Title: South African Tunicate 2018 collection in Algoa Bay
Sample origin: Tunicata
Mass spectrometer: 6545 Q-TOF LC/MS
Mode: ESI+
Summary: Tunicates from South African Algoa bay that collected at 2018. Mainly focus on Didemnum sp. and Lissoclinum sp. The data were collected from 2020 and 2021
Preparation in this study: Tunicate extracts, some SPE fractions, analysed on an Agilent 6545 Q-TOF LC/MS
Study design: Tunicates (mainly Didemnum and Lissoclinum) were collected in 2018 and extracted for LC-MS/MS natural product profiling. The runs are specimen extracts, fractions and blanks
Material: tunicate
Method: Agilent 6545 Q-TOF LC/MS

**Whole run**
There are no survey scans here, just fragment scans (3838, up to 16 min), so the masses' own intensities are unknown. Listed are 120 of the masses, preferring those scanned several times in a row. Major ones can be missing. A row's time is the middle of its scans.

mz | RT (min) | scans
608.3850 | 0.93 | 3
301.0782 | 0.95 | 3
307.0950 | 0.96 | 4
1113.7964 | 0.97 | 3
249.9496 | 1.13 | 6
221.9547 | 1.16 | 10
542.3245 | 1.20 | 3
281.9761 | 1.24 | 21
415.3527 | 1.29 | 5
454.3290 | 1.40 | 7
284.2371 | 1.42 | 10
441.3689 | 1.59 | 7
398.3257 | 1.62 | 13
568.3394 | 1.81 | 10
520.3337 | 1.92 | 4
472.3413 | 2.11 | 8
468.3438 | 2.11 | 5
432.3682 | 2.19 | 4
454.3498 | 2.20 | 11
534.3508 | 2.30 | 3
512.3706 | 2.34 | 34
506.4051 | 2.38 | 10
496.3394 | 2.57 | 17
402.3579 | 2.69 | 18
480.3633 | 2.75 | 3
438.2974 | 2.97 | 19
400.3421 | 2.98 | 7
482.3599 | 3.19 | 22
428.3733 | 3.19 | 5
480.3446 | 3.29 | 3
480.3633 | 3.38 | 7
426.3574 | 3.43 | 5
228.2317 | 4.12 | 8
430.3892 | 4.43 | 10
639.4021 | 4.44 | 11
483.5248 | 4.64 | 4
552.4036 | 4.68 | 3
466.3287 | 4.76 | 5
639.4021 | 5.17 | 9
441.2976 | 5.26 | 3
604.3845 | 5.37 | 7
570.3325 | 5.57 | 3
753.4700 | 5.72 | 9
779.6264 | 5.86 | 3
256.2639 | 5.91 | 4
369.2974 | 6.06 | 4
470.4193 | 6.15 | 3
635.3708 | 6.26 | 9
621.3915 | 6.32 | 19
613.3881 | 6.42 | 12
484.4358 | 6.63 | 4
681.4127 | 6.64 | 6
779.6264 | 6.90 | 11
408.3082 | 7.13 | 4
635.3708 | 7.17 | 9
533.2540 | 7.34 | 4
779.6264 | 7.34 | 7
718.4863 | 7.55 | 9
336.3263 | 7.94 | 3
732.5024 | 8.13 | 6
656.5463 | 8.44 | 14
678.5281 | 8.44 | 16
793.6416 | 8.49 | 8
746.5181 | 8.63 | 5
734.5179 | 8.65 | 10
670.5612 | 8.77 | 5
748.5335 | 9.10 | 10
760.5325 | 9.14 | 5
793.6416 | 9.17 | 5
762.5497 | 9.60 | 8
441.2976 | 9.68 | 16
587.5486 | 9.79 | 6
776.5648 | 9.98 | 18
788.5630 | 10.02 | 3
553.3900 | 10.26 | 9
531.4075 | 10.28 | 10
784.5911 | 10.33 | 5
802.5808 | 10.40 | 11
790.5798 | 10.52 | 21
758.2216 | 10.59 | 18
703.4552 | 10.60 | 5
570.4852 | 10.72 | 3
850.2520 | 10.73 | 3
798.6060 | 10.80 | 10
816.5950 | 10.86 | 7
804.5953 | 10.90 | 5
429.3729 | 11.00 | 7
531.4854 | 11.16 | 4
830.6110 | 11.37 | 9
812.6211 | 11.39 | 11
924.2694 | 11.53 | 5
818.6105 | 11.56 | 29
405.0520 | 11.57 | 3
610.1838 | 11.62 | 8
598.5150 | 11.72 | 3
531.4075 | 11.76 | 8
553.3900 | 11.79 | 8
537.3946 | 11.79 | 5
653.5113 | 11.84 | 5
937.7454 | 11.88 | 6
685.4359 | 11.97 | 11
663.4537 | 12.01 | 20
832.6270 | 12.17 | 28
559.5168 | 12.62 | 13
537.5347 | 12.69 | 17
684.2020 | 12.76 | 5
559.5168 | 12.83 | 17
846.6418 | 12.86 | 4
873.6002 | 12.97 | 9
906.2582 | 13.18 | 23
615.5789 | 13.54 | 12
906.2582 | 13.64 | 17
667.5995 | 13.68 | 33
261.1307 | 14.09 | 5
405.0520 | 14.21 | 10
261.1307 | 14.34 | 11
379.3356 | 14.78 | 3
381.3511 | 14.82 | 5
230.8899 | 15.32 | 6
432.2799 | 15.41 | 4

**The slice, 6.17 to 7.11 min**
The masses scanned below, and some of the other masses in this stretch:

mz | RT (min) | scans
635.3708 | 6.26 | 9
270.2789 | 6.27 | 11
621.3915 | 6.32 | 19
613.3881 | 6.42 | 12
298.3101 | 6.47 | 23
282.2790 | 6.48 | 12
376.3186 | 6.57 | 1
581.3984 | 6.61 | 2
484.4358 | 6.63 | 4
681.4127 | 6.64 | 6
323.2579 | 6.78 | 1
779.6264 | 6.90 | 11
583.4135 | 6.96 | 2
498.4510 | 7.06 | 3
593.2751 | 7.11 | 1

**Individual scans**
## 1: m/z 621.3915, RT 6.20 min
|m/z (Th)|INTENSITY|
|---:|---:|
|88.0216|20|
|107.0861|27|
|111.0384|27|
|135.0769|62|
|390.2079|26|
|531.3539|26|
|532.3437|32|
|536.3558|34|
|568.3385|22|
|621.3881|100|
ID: Small ions: 107.0861 C8H11+.

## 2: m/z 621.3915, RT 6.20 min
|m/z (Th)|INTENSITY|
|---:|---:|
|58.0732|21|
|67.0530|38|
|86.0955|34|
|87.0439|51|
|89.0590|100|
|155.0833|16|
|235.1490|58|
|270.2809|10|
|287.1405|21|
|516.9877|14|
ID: Small ions: 89.0590 C4H9O2+, 87.0439 C4H7O2+, 86.0955 C5H12N+.

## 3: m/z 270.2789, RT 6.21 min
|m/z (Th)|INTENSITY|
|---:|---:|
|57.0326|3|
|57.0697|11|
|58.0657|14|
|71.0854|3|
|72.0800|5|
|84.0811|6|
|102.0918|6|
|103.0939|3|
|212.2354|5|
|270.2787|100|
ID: Ion C17H36NO+, likely [M]+ of C17H36NO; structure open.
Chance of each structure for C17H36NO [M]+:
dodecyl-[(E)-3-hydroxyprop-1-enyl]-dimethylazanium, CCCCCCCCCCCC[N+](C)(C)C=CCO (0.27)
dodecyl-dimethyl-(oxiran-2-ylmethyl)azanium, CCCCCCCCCCCC[N+](C)(C)CC1CO1 (0.10)
dodecyl-dimethyl-(2-oxopropyl)azanium, CCCCCCCCCCCC[N+](C)(C)CC(C)=O (0.04)
none of these (0.59)
Peak formulas, by exact mass:
270.2787: C17H36NO+ (precursor)
102.0918: C5H12NO+
84.0811: C5H10N+
72.0800: C4H10N+
71.0854: C5H11+
58.0657: C3H8N+
57.0697: C4H9+
57.0326: C3H5O+

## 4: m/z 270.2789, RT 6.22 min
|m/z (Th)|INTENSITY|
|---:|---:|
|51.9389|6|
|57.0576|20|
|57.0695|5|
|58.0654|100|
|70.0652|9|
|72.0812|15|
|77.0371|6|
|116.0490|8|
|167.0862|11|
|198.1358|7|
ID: Composition C17H36NO+; not identified further.
Peak formulas, by exact mass:
72.0812: C4H10N+
70.0652: C4H8N+
58.0654: C3H8N+
57.0695: C4H9+

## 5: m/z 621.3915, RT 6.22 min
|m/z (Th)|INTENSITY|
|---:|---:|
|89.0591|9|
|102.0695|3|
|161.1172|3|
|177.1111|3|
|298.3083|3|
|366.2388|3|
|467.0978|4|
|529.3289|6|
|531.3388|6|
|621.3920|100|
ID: Small ions: 161.1172 C8H17O3+, 89.0591 C4H9O2+.

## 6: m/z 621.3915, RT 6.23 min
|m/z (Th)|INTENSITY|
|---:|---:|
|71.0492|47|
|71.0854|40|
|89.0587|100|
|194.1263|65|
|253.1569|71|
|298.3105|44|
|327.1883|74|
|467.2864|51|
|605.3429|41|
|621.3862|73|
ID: Small ions: 71.0854 C5H11+, 71.0492 C4H7O+.

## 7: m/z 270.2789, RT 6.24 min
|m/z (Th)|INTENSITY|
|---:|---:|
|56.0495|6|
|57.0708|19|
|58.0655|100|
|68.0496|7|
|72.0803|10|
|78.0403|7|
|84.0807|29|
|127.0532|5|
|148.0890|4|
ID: Composition C17H36NO+; not identified further.
Peak formulas, by exact mass:
84.0807: C5H10N+
72.0803: C4H10N+
68.0496: C4H6N+
58.0655: C3H8N+
57.0708: C4H9+
56.0495: C3H6N+

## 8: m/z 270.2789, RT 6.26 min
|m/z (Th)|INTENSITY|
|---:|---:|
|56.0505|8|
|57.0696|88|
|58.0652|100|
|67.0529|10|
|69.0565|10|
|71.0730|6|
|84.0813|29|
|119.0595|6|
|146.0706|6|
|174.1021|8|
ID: Composition C17H36NO+; not identified further.
Peak formulas, by exact mass:
84.0813: C5H10N+
58.0652: C3H8N+
57.0696: C4H9+

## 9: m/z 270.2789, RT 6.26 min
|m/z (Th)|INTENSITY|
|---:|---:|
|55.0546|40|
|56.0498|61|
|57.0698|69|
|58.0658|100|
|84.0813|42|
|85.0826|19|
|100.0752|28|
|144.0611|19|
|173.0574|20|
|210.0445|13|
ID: Ion C17H36NO+, likely [M+H]+ of C17H35NO; structure open.
Peak formulas, by exact mass:
100.0752: C5H10NO+
84.0813: C5H10N+
58.0658: C3H8N+
57.0698: C4H9+
56.0498: C3H6N+
55.0546: C4H7+

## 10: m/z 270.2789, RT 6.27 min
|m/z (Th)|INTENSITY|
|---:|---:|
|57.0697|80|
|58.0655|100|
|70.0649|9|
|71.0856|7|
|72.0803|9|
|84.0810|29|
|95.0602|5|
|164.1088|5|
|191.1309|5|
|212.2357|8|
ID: Composition C17H36NO+; not identified further.
Peak formulas, by exact mass:
84.0810: C5H10N+
72.0803: C4H10N+
71.0856: C5H11+
70.0649: C4H8N+
58.0655: C3H8N+
57.0697: C4H9+

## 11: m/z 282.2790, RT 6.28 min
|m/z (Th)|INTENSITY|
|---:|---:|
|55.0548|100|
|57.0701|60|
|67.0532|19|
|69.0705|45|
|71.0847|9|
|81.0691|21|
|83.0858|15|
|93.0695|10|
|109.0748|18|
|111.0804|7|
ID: Composition C18H36NO+; not identified further. Class: Fatty Acyls.
Peak formulas, by exact mass:
111.0804: C7H11O+
93.0695: C7H9+
83.0858: C6H11+
81.0691: C6H9+
71.0847: C5H11+
69.0705: C5H9+
57.0701: C4H9+
55.0548: C4H7+

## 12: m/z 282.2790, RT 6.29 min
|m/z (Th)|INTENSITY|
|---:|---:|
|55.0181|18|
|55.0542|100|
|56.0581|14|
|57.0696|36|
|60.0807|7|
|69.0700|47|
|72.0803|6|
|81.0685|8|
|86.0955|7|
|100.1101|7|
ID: Composition C18H36NO+; not identified further. Class: Fatty Acyls.
Peak formulas, by exact mass:
86.0955: C5H12N+
72.0803: C4H10N+
69.0700: C5H9+
60.0807: C3H10N+
57.0696: C4H9+
55.0542: C4H7+
55.0181: C3H3O+

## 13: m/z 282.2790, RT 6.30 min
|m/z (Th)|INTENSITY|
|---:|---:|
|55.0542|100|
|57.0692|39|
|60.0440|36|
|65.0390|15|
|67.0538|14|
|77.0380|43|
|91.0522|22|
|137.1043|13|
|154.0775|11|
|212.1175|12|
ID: Composition C18H36NO+; not identified further.
Peak formulas, by exact mass:
77.0380: C6H5+
67.0538: C5H7+
65.0390: C5H5+
60.0440: C2H6NO+
57.0692: C4H9+
55.0542: C4H7+

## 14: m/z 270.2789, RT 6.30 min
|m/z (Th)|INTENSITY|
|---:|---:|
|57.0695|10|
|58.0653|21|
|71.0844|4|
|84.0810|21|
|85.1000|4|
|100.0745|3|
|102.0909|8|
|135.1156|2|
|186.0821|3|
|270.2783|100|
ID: Tentatively 4-tridecylmorpholine, CCCCCCCCCCCCCN1CCOCC1 or a related isomer (C17H35NO, [M+H]+). This scan alone may not settle the call.
Peak formulas, by exact mass:
270.2783: C17H36NO+ (precursor)
102.0909: C5H12NO+
84.0810: C5H10N+
58.0653: C3H8N+
57.0695: C4H9+

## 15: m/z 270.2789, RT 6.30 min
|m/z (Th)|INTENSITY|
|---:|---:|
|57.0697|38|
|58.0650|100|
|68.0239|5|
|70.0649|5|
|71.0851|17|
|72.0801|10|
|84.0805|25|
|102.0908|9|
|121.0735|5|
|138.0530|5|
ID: Composition C17H36NO+; not identified further.
Peak formulas, by exact mass:
102.0908: C5H12NO+
84.0805: C5H10N+
72.0801: C4H10N+
71.0851: C5H11+
70.0649: C4H8N+
58.0650: C3H8N+
57.0697: C4H9+

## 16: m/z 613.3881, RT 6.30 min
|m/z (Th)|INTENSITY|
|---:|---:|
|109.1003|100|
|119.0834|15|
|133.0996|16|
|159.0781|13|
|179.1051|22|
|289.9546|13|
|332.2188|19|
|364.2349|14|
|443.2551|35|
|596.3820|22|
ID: Small ions: 109.1003 C8H13+.

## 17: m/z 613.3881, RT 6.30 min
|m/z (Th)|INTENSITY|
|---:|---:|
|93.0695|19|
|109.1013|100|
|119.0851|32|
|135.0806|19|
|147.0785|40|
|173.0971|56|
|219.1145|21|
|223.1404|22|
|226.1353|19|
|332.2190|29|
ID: Tentative composition C40H53O5+.

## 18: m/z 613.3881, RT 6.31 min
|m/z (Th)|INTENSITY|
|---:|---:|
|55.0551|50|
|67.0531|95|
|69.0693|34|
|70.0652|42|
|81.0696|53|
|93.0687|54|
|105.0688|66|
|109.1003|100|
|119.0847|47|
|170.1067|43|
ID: Small ions: 119.0847 C9H11+, 109.1003 C8H13+, 81.0696 C6H9+, 70.0652 C4H8N+, 69.0693 C5H9+, 55.0551 C4H7+.

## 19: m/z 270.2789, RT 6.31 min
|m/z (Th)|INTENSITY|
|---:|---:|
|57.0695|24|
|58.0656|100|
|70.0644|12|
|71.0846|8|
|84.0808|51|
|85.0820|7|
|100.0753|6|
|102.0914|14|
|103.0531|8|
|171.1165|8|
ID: Ion C17H36NO+, likely [M]+ of C17H36NO; structure open.
Chance of each structure for C17H36NO [M]+:
dodecyl-[(E)-3-hydroxyprop-1-enyl]-dimethylazanium, CCCCCCCCCCCC[N+](C)(C)C=CCO (0.27)
dodecyl-dimethyl-(oxiran-2-ylmethyl)azanium, CCCCCCCCCCCC[N+](C)(C)CC1CO1 (0.10)
dodecyl-dimethyl-(2-oxopropyl)azanium, CCCCCCCCCCCC[N+](C)(C)CC(C)=O (0.04)
none of these (0.59)
Peak formulas, by exact mass:
102.0914: C5H12NO+
100.0753: C5H10NO+
84.0808: C5H10N+
71.0846: C5H11+
70.0644: C4H8N+
58.0656: C3H8N+
57.0695: C4H9+

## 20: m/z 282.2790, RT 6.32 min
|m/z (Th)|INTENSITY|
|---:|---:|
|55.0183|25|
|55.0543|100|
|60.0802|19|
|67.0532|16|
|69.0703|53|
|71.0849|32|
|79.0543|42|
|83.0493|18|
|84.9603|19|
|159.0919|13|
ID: Ion C18H36NO+, likely [M+H]+ of C18H35NO; structure open. Class: Fatty Acyls.
Peak formulas, by exact mass:
83.0493: C5H7O+
79.0543: C6H7+
71.0849: C5H11+
69.0703: C5H9+
67.0532: C5H7+
60.0802: C3H10N+
55.0543: C4H7+
55.0183: C3H3O+

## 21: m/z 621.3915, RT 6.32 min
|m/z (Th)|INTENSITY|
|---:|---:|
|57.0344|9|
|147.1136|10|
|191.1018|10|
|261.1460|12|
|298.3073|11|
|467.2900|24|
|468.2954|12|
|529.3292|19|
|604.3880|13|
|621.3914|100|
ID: No annotation.

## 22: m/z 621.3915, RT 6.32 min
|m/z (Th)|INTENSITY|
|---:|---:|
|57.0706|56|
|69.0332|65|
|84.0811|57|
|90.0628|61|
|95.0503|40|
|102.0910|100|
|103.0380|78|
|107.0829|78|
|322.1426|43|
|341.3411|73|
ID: Small ions: 103.0380 C4H7O3+, 84.0811 C5H10N+, 57.0706 C4H9+.

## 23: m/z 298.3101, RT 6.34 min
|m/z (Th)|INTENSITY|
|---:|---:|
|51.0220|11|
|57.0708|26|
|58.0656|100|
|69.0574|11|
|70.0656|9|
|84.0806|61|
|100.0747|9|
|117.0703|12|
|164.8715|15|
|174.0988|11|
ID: Composition C19H40NO+; not identified further.
Chance of each structure for C19H40NO [M]+:
dimethyl-(oxiran-2-ylmethyl)-tetradecylazanium, CCCCCCCCCCCCCC[N+](C)(C)CC1CO1 (0.13)
none of these (0.87)
Peak formulas, by exact mass:
100.0747: C5H10NO+
84.0806: C5H10N+
70.0656: C4H8N+
58.0656: C3H8N+
57.0708: C4H9+
51.0220: C4H3+

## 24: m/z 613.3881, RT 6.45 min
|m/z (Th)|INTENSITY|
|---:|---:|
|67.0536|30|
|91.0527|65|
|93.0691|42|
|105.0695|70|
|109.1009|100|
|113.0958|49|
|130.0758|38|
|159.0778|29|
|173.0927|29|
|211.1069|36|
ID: Small ions: 109.1009 C8H13+, 105.0695 C8H9+, 93.0691 C7H9+, 67.0536 C5H7+.

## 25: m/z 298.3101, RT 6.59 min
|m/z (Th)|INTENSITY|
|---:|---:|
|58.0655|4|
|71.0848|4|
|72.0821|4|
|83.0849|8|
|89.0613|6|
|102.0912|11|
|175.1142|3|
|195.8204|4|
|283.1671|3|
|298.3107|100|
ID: Ion C19H40NO+, likely [M+H]+ of C19H39NO; structure open.

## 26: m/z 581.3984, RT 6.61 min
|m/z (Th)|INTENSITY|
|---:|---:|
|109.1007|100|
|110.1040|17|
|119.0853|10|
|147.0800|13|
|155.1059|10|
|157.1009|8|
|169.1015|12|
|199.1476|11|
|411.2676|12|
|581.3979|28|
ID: Tentative composition C40H53O3+.
Peak formulas, by exact mass:
581.3979: C40H53O3+ (precursor)
411.2676: C30H35O+
199.1476: C15H19+
169.1015: C13H13+
157.1009: C12H13+
155.1059: C9H15O2+
147.0800: C10H11O+
119.0853: C9H11+
109.1007: C8H13+

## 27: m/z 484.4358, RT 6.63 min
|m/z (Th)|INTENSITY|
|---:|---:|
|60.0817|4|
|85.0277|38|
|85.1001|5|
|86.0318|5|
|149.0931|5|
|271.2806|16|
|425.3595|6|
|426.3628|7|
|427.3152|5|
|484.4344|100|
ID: [M+H]+ of CAR 22:0, C29H57NO4 (rule-based lipid annotation).
Peak formulas, by exact mass:
484.4344: C29H58NO4+ (precursor)
85.0277: C4H5O2+
60.0817: C3H10N+

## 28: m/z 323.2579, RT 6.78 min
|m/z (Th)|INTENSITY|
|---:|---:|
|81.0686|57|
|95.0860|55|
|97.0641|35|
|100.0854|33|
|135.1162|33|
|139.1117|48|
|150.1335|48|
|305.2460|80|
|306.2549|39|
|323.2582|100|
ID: Composition C20H35O3+; not identified further.
Peak formulas, by exact mass:
323.2582: C20H35O3+ (precursor)
306.2549: C20H34O2+•
305.2460: C20H33O2+ (H2O lost)
139.1117: C9H15O+
135.1162: C10H15+
97.0641: C6H9O+
95.0860: C7H11+

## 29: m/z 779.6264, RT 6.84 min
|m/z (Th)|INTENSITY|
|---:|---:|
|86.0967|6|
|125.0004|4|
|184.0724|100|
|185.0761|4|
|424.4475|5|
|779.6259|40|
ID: Ion C42H88N2O8P+, likely [M+NH4]+ of C42H84NO8P; structure open. Class: Glycerophospholipids. This scan alone may not settle the call.
Peak formulas, by exact mass:
779.6259: C42H88N2O8P+ (precursor)
184.0724: C5H15NO4P+
125.0004: C2H6O4P+
86.0967: C5H12N+

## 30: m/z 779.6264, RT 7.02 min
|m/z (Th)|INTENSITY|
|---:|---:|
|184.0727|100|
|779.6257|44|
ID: Tentative composition C42H88N2O8P+.
Peak formulas, by exact mass:
779.6257: C42H88N2O8P+ (precursor)
184.0727: C5H15NO4P+

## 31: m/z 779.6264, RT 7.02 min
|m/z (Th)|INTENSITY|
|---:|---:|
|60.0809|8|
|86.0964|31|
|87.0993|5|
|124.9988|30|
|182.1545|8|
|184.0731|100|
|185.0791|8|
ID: Tentative composition C42H88N2O8P+. This scan alone may not settle the call.
Peak formulas, by exact mass:
184.0731: C5H15NO4P+
182.1545: C11H20NO+
86.0964: C5H12N+
60.0809: C3H10N+

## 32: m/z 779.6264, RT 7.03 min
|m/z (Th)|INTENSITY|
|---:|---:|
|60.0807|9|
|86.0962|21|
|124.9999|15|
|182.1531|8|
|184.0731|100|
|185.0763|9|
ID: Tentative composition C42H88N2O8P+. This scan alone may not settle the call.
Peak formulas, by exact mass:
184.0731: C5H15NO4P+
182.1531: C11H20NO+
124.9999: C2H6O4P+
86.0962: C5H12N+
60.0807: C3H10N+

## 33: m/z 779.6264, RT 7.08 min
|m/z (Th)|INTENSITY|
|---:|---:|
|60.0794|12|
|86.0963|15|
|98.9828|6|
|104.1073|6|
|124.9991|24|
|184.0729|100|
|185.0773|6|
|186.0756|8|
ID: Tentative composition C42H88N2O8P+. This scan alone may not settle the call.
Peak formulas, by exact mass:
184.0729: C5H15NO4P+
104.1073: C5H14NO+
86.0963: C5H12N+

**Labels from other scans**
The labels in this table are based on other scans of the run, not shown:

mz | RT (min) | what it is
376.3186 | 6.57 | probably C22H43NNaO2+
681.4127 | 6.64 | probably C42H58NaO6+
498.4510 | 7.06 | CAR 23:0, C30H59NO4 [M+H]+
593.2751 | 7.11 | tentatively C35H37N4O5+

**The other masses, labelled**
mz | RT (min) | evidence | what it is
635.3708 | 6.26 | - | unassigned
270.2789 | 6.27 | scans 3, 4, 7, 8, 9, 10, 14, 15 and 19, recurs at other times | tentatively 4-tridecylmorpholine or an isomer, C17H35NO [M+H]+, usually a lab contaminant (perhaps background, or a peak's tail)
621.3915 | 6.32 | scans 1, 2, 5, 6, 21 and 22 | unassigned
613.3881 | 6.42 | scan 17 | tentatively C40H53O5+
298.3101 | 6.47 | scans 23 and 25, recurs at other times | probably C19H39NO [M+H]+ (perhaps background, or a peak's tail)
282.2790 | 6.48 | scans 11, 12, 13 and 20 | probably C18H35NO [M+H]+
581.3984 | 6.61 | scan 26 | tentatively C40H53O3+
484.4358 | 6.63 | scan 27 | CAR 22:0, C29H57NO4 [M+H]+
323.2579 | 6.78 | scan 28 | C20H35O3+
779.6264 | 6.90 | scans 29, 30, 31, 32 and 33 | probably C42H84NO8P [M+NH4]+
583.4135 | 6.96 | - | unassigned